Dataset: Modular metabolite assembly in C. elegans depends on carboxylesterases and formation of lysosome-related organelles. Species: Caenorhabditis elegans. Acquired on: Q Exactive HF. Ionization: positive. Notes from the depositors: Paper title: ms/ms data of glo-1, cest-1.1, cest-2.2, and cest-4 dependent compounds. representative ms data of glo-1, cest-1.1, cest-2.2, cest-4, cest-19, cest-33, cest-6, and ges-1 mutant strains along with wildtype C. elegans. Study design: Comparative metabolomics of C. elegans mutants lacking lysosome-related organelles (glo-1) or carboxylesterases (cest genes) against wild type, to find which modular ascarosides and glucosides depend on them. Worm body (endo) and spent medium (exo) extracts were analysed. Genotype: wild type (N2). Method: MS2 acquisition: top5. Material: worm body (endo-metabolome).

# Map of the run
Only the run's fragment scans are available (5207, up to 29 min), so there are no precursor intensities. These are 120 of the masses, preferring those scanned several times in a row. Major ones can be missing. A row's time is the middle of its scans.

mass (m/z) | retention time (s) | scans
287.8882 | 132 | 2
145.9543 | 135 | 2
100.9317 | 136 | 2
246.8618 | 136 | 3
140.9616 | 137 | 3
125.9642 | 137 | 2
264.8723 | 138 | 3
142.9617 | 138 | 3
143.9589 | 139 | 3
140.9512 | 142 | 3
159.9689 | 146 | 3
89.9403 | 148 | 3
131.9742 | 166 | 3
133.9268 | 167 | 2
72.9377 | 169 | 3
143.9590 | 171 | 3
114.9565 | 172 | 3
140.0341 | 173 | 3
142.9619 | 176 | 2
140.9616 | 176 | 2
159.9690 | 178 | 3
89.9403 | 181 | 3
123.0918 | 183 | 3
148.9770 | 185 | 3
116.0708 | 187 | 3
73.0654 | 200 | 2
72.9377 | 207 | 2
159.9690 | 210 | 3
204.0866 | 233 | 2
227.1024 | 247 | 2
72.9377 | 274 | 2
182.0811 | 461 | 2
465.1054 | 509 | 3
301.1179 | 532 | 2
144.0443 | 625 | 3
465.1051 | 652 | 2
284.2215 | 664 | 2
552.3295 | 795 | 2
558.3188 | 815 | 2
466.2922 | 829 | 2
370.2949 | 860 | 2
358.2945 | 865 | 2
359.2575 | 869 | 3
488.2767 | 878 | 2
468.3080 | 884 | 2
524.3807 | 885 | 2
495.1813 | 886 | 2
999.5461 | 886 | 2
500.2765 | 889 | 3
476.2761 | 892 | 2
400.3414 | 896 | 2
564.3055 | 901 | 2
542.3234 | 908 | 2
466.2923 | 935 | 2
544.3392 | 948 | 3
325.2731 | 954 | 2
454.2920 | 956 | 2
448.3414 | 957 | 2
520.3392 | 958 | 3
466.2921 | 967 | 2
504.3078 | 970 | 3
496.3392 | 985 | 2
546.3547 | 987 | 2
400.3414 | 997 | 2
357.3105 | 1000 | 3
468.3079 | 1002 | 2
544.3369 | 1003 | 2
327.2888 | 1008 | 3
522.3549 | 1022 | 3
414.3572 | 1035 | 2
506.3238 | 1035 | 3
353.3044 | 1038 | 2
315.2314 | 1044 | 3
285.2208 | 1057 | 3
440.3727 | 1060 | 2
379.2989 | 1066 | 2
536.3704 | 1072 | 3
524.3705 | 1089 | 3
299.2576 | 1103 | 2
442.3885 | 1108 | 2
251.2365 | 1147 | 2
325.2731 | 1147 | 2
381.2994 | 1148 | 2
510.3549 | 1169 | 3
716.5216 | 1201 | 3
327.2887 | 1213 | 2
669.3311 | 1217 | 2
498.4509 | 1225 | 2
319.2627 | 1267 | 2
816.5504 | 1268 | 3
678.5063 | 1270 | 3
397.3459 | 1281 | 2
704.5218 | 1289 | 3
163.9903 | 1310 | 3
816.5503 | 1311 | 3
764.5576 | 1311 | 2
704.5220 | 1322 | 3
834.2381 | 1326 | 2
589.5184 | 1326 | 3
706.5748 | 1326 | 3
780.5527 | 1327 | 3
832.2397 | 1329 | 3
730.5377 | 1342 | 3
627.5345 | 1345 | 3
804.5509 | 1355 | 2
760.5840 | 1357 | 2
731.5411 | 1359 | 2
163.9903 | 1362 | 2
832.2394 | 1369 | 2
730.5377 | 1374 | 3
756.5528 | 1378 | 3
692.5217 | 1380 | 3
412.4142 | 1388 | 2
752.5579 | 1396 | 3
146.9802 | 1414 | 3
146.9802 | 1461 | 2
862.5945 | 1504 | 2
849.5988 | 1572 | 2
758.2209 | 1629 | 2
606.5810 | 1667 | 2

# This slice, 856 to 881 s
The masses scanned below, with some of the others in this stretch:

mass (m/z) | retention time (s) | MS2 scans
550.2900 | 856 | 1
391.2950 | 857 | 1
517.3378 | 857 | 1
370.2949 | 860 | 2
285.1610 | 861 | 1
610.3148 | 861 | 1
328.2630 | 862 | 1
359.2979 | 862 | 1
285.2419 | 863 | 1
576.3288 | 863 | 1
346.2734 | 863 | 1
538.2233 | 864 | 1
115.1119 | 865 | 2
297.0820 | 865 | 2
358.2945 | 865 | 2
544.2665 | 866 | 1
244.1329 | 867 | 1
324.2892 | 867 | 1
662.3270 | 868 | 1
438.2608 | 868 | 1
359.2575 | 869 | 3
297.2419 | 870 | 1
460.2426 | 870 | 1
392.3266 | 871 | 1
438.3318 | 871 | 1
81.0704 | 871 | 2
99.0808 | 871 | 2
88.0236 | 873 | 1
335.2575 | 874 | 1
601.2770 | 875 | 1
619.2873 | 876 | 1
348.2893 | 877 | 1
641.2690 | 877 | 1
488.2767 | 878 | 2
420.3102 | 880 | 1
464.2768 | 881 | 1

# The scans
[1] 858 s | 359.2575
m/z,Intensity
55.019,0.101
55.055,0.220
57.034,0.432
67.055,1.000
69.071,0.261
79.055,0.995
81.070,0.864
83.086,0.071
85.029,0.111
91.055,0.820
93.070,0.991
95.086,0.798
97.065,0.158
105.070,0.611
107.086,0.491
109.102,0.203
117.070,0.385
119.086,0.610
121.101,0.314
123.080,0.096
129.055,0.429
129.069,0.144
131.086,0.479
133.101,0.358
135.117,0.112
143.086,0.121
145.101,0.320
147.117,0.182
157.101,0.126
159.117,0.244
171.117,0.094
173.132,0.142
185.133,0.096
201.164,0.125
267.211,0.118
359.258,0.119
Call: Ion formula C23H35O3+; adduct and structure open.
Annotated peaks: m/z 55.019 C3H3O+ | m/z 55.055 C4H7+ | m/z 57.034 C3H5O+ | m/z 67.055 C5H7+ | m/z 69.071 C5H9+ | m/z 79.055 C6H7+ | m/z 81.070 C6H9+ | m/z 83.086 C6H11+ | m/z 85.029 C4H5O2+ | m/z 91.055 C7H7+ | m/z 93.070 C7H9+ | m/z 95.086 C7H11+ | m/z 97.065 C6H9O+ | m/z 105.070 C8H9+ | m/z 107.086 C8H11+ | m/z 109.102 C8H13+ | m/z 117.070 C9H9+ | m/z 119.086 C9H11+ | m/z 121.101 C9H13+ | m/z 123.080 C8H11O+ | m/z 129.055 C6H9O3+ | m/z 129.069 C10H9+ | m/z 131.086 C10H11+ | m/z 133.101 C10H13+ | m/z 135.117 C10H15+ | m/z 143.086 C11H11+ | m/z 145.101 C11H13+ | m/z 147.117 C11H15+ | m/z 157.101 C12H13+ | m/z 159.117 C12H15+ | m/z 171.117 C13H15+ | m/z 173.132 C13H17+ | m/z 185.133 C14H17+ | m/z 201.164 C15H21+ | m/z 359.258 C23H35O3+ (precursor)

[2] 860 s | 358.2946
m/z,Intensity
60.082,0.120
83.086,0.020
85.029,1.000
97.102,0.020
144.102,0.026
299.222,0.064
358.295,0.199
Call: [M+H]+ of CAR 13:0, C20H39NO4 (rule-based lipid annotation). The spectrum gives chain length, not branching or attachment site.
Annotated peaks: m/z 60.082 C3H10N+ | m/z 85.029 C4H5O2+ | m/z 299.222 C17H31O4+ | m/z 358.295 C20H40NO4+ (precursor)

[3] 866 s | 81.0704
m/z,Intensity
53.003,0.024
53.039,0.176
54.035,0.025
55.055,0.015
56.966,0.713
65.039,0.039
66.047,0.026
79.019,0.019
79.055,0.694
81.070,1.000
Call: Losses from the precursor: C2H4 to 53.039. Low-mass fragments fit 79.055 C6H7+, 65.039 C5H5+.

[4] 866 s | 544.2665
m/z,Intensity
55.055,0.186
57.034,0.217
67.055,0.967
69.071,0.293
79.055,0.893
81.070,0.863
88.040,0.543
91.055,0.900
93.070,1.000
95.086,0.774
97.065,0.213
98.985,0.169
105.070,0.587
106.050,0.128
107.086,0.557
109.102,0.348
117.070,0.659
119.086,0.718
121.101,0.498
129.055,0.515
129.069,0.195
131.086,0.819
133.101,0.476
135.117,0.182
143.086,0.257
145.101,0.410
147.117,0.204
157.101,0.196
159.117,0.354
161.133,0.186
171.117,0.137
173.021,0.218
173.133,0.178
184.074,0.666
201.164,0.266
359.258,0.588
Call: Likely the lipid LPS 20:5 (C26H42NO9P, [M+H]+).
Annotated peaks: m/z 55.055 C4H7+ | m/z 57.034 C3H5O+ | m/z 67.055 C5H7+ | m/z 69.071 C5H9+ | m/z 79.055 C6H7+ | m/z 81.070 C6H9+ | m/z 88.040 C3H6NO2+ | m/z 91.055 C7H7+ | m/z 93.070 C7H9+ | m/z 95.086 C7H11+ | m/z 97.065 C6H9O+ | m/z 98.985 H4O4P+ | m/z 105.070 C8H9+ | m/z 106.050 C3H8NO3+ | m/z 107.086 C8H11+ | m/z 109.102 C8H13+ | m/z 117.070 C9H9+ | m/z 119.086 C9H11+ | m/z 121.101 C9H13+ | m/z 129.055 C6H9O3+ | m/z 129.069 C10H9+ | m/z 131.086 C10H11+ | m/z 133.101 C10H13+ | m/z 135.117 C10H15+ | m/z 143.086 C11H11+ | m/z 145.101 C11H13+ | m/z 147.117 C11H15+ | m/z 157.101 C12H13+ | m/z 159.117 C12H15+ | m/z 161.133 C12H17+ | m/z 171.117 C13H15+ | m/z 173.021 C3H10O6P+ | m/z 173.133 C13H17+ | m/z 184.074 C5H15NO4P+ | m/z 201.164 C15H21+ | m/z 359.258 C23H35O3+

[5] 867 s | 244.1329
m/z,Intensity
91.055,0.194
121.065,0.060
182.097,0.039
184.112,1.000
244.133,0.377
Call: Likely formula C15H17NO2 ([M+H]+, ion C15H18NO2+).
Annotated peaks: m/z 91.055 C7H7+ | m/z 121.065 C8H9O+ | m/z 184.112 C13H14N+ | m/z 244.133 C15H18NO2+ (precursor)

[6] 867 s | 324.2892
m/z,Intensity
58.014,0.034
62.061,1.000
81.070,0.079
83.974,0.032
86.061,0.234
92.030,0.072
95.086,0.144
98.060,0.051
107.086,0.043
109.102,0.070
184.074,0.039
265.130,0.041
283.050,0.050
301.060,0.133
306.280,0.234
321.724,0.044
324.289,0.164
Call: Level 3: NAE 18:2 | C20H37NO2 | [M+H]+. The chain is known only by its carbons and double bonds.
Annotated peaks: m/z 62.061 C2H8NO+ | m/z 81.070 C6H9+ | m/z 86.061 C4H8NO+ | m/z 95.086 C7H11+ | m/z 98.060 C5H8NO+ | m/z 107.086 C8H11+ | m/z 109.102 C8H13+ | m/z 306.280 C20H36NO+ | m/z 324.289 C20H38NO2+ (precursor)

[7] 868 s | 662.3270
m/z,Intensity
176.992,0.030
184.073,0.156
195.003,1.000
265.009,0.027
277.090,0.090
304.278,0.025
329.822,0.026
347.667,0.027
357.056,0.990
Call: Formula candidates: C29H54NNaO12P+, score 0.22.

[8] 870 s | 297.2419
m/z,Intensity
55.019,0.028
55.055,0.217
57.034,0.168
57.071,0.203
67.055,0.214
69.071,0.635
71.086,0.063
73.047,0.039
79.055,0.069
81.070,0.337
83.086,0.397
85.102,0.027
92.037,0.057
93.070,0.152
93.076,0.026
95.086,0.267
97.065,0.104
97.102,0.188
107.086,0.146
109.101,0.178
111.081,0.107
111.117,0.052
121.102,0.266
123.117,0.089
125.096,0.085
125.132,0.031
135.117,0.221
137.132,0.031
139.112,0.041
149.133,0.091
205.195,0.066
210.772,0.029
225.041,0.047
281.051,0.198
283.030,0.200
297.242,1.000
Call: Best ion formula, uncertain: C18H33O3+. This scan alone may not settle the call.
Annotated peaks: m/z 55.019 C3H3O+ | m/z 55.055 C4H7+ | m/z 57.034 C3H5O+ | m/z 57.071 C4H9+ | m/z 67.055 C5H7+ | m/z 69.071 C5H9+ | m/z 71.086 C5H11+ | m/z 79.055 C6H7+ | m/z 81.070 C6H9+ | m/z 83.086 C6H11+ | m/z 85.102 C6H13+ | m/z 93.070 C7H9+ | m/z 95.086 C7H11+ | m/z 97.065 C6H9O+ | m/z 97.102 C7H13+ | m/z 107.086 C8H11+ | m/z 109.101 C8H13+ | m/z 111.081 C7H11O+ | m/z 111.117 C8H15+ | m/z 121.102 C9H13+ | m/z 123.117 C9H15+ | m/z 125.096 C8H13O+ | m/z 135.117 C10H15+ | m/z 137.132 C10H17+ | m/z 139.112 C9H15O+ | m/z 149.133 C11H17+ | m/z 205.195 C15H25+ | m/z 297.242 C18H33O3+ (precursor)

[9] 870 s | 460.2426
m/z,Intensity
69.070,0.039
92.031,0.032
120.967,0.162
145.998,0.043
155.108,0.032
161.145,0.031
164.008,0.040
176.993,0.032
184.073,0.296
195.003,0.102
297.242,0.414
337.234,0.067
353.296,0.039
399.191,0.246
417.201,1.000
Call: Likely formula C20H40NO7P ([M+Na]+, ion C20H40NNaO7P+). Class: Glycerophospholipids.
Annotated peaks: m/z 145.998 C2H6NNaO3P+ | m/z 195.003 C3H9NaO6P+ | m/z 297.242 C16H34NaO3+ | m/z 399.191 C18H33NaO6P+ | m/z 417.201 C18H35NaO7P+

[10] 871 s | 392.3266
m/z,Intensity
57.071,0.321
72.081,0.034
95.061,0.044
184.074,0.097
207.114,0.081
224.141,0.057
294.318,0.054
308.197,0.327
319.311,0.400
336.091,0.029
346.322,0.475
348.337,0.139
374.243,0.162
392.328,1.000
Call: Best ion formula, uncertain: C23H42N3O2+.
Annotated peaks: m/z 57.071 C4H9+ | m/z 72.081 C4H10N+ | m/z 95.061 C5H7N2+ | m/z 207.114 C11H15N2O2+ | m/z 224.141 C11H18N3O2+ | m/z 319.311 C21H39N2+ | m/z 346.322 C22H40N3+ | m/z 348.337 C22H42N3+ | m/z 392.328 C23H42N3O2+ (precursor)

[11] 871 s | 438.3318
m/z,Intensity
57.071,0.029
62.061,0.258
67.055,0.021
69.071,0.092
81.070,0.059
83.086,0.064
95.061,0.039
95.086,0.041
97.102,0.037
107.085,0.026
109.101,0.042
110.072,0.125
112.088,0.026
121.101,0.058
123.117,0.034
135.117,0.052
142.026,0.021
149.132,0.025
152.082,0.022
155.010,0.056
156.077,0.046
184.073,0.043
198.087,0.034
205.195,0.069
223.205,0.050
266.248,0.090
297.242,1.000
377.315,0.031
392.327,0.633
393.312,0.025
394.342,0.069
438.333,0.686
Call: Low-mass fragments fit 135.117 C10H15+, 121.101 C9H13+, 110.072 C5H8N3+, 83.086 C6H11+, 81.070 C6H9+, 69.071 C5H9+, 62.061 C2H8NO+.

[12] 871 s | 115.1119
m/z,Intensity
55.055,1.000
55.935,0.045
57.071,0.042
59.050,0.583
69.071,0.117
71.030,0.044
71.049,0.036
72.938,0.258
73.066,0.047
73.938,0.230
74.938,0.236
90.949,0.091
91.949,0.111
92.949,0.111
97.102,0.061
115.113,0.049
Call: Likely formula C7H14O ([M+H]+, ion C7H15O+).
Structure candidates for C7H14O [M+H]+, most likely first: 5-Methyl-2-hexanone, CC(=O)CCC(C)C (20%) | Heptanal, CCCCCCC=O (9%) | 4-methyl-2-hexanone, CCC(C)CC(C)=O (6%) | 3-Heptanone, CCCCC(=O)CC (5%) | 5-Methylhexan-3-one, CCC(=O)CC(C)C (3%) | not listed (57%)
Annotated peaks: m/z 55.055 C4H7+ | m/z 57.071 C4H9+ | m/z 59.050 C3H7O+ | m/z 69.071 C5H9+ | m/z 73.066 C4H9O+ | m/z 97.102 C7H13+ | m/z 115.113 C7H15O+ (precursor)

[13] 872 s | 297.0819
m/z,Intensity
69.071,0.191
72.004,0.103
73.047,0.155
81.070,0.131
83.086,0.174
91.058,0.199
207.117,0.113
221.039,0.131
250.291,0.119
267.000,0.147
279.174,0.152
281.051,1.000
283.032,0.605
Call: Low-mass fragments fit 83.086 C6H11+, 81.070 C6H9+, 69.071 C5H9+.

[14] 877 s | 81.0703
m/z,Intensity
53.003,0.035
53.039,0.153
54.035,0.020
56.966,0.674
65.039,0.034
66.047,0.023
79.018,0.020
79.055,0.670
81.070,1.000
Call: Losses from the precursor: C2H4 to 53.039. Low-mass fragments fit 79.055 C6H7+, 65.039 C5H5+.

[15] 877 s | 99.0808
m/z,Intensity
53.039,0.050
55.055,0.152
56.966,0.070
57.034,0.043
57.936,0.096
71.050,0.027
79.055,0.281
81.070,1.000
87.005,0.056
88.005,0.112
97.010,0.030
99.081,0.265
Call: Likely formula C6H10O ([M+H]+, ion C6H11O+).
Structure candidates for C6H10O [M+H]+, most likely first: Cyclohexanone, O=C1CCCCC1 (10%) | not listed (90%)
Annotated peaks: m/z 53.039 C4H5+ | m/z 55.055 C4H7+ | m/z 57.034 C3H5O+ | m/z 81.070 C6H9+ | m/z 99.081 C6H11O+ (precursor)

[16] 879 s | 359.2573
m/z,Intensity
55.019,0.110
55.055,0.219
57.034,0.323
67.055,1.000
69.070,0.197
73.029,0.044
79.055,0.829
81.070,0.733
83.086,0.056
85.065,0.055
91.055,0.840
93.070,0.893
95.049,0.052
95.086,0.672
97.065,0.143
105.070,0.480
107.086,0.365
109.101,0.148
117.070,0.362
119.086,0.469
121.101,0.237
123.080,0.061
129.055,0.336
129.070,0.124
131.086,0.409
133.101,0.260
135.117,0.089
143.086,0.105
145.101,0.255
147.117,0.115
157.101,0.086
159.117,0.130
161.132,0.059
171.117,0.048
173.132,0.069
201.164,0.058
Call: Ion formula C23H35O3+; adduct and structure open.
Annotated peaks: m/z 55.019 C3H3O+ | m/z 55.055 C4H7+ | m/z 57.034 C3H5O+ | m/z 67.055 C5H7+ | m/z 69.070 C5H9+ | m/z 73.029 C3H5O2+ | m/z 79.055 C6H7+ | m/z 81.070 C6H9+ | m/z 83.086 C6H11+ | m/z 85.065 C5H9O+ | m/z 91.055 C7H7+ | m/z 93.070 C7H9+ | m/z 95.049 C6H7O+ | m/z 95.086 C7H11+ | m/z 97.065 C6H9O+ | m/z 105.070 C8H9+ | m/z 107.086 C8H11+ | m/z 109.101 C8H13+ | m/z 117.070 C9H9+ | m/z 119.086 C9H11+ | m/z 121.101 C9H13+ | m/z 123.080 C8H11O+ | m/z 129.055 C6H9O3+ | m/z 129.070 C10H9+ | m/z 131.086 C10H11+ | m/z 133.101 C10H13+ | m/z 135.117 C10H15+ | m/z 143.086 C11H11+ | m/z 145.101 C11H13+ | m/z 147.117 C11H15+ | m/z 157.101 C12H13+ | m/z 159.117 C12H15+ | m/z 161.132 C12H17+ | m/z 171.117 C13H15+ | m/z 173.132 C13H17+ | m/z 201.164 C15H21+

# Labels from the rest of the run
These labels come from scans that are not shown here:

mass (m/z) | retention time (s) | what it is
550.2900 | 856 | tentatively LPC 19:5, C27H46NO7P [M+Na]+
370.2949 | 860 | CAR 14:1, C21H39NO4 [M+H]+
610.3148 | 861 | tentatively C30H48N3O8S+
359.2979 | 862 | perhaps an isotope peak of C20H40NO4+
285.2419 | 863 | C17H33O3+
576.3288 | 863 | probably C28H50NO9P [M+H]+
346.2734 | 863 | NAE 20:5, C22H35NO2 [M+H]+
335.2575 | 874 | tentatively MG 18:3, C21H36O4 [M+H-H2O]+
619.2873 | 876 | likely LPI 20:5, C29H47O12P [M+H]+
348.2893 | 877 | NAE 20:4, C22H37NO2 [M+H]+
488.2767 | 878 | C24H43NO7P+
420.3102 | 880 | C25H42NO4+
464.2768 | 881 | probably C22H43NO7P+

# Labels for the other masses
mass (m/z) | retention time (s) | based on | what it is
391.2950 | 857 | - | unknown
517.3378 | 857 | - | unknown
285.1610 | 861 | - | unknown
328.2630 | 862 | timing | probably [M+H-H2O]+ of the molecule that gives 346.2734 (NAE 20:5)
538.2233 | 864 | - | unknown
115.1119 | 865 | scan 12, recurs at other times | probably C7H14O [M+H]+ (perhaps background, or a peak's tail)
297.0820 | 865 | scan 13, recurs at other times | unknown (perhaps background, or a peak's tail)
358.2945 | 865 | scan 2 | CAR 13:0, C20H39NO4 [M+H]+
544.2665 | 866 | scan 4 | likely LPS 20:5, C26H42NO9P [M+H]+
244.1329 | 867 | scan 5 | probably C15H17NO2 [M+H]+
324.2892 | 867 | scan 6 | NAE 18:2, C20H37NO2 [M+H]+
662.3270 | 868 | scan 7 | unknown
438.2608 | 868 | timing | probably [M+H]+ of the molecule that gives 460.2426 (C20H40NO7P)
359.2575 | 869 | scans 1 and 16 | C23H35O3+
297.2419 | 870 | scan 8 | tentatively C18H33O3+
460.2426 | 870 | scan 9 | probably C20H40NO7P [M+Na]+
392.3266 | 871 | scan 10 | tentatively C23H42N3O2+
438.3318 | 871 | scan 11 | unknown
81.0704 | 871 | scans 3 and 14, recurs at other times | unknown (perhaps background, or a peak's tail)
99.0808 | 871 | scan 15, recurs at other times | probably C6H10O [M+H]+ (perhaps background, or a peak's tail)
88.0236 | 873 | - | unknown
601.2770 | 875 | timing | probably [M+H-H2O]+ of the molecule that gives 619.2873 (likely LPI 20:5)
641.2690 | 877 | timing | probably [M+Na]+ of the molecule that gives 619.2873 (likely LPI 20:5)

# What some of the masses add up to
- At 863 s, 2 masses probably come from one molecule, NAE 20:5 (C22H35NO2): 346.2734 [M+H]+ and 328.2630 [M+H-H2O]+.
- At 870 s, 2 masses probably come from one molecule, C20H40NO7P: 460.2426 [M+Na]+ and 438.2608 [M+H]+.
- At 876 s, 3 masses probably come from one molecule, likely LPI 20:5 (C29H47O12P): 619.2873 [M+H]+, 641.2690 [M+Na]+ and 601.2770 [M+H-H2O]+.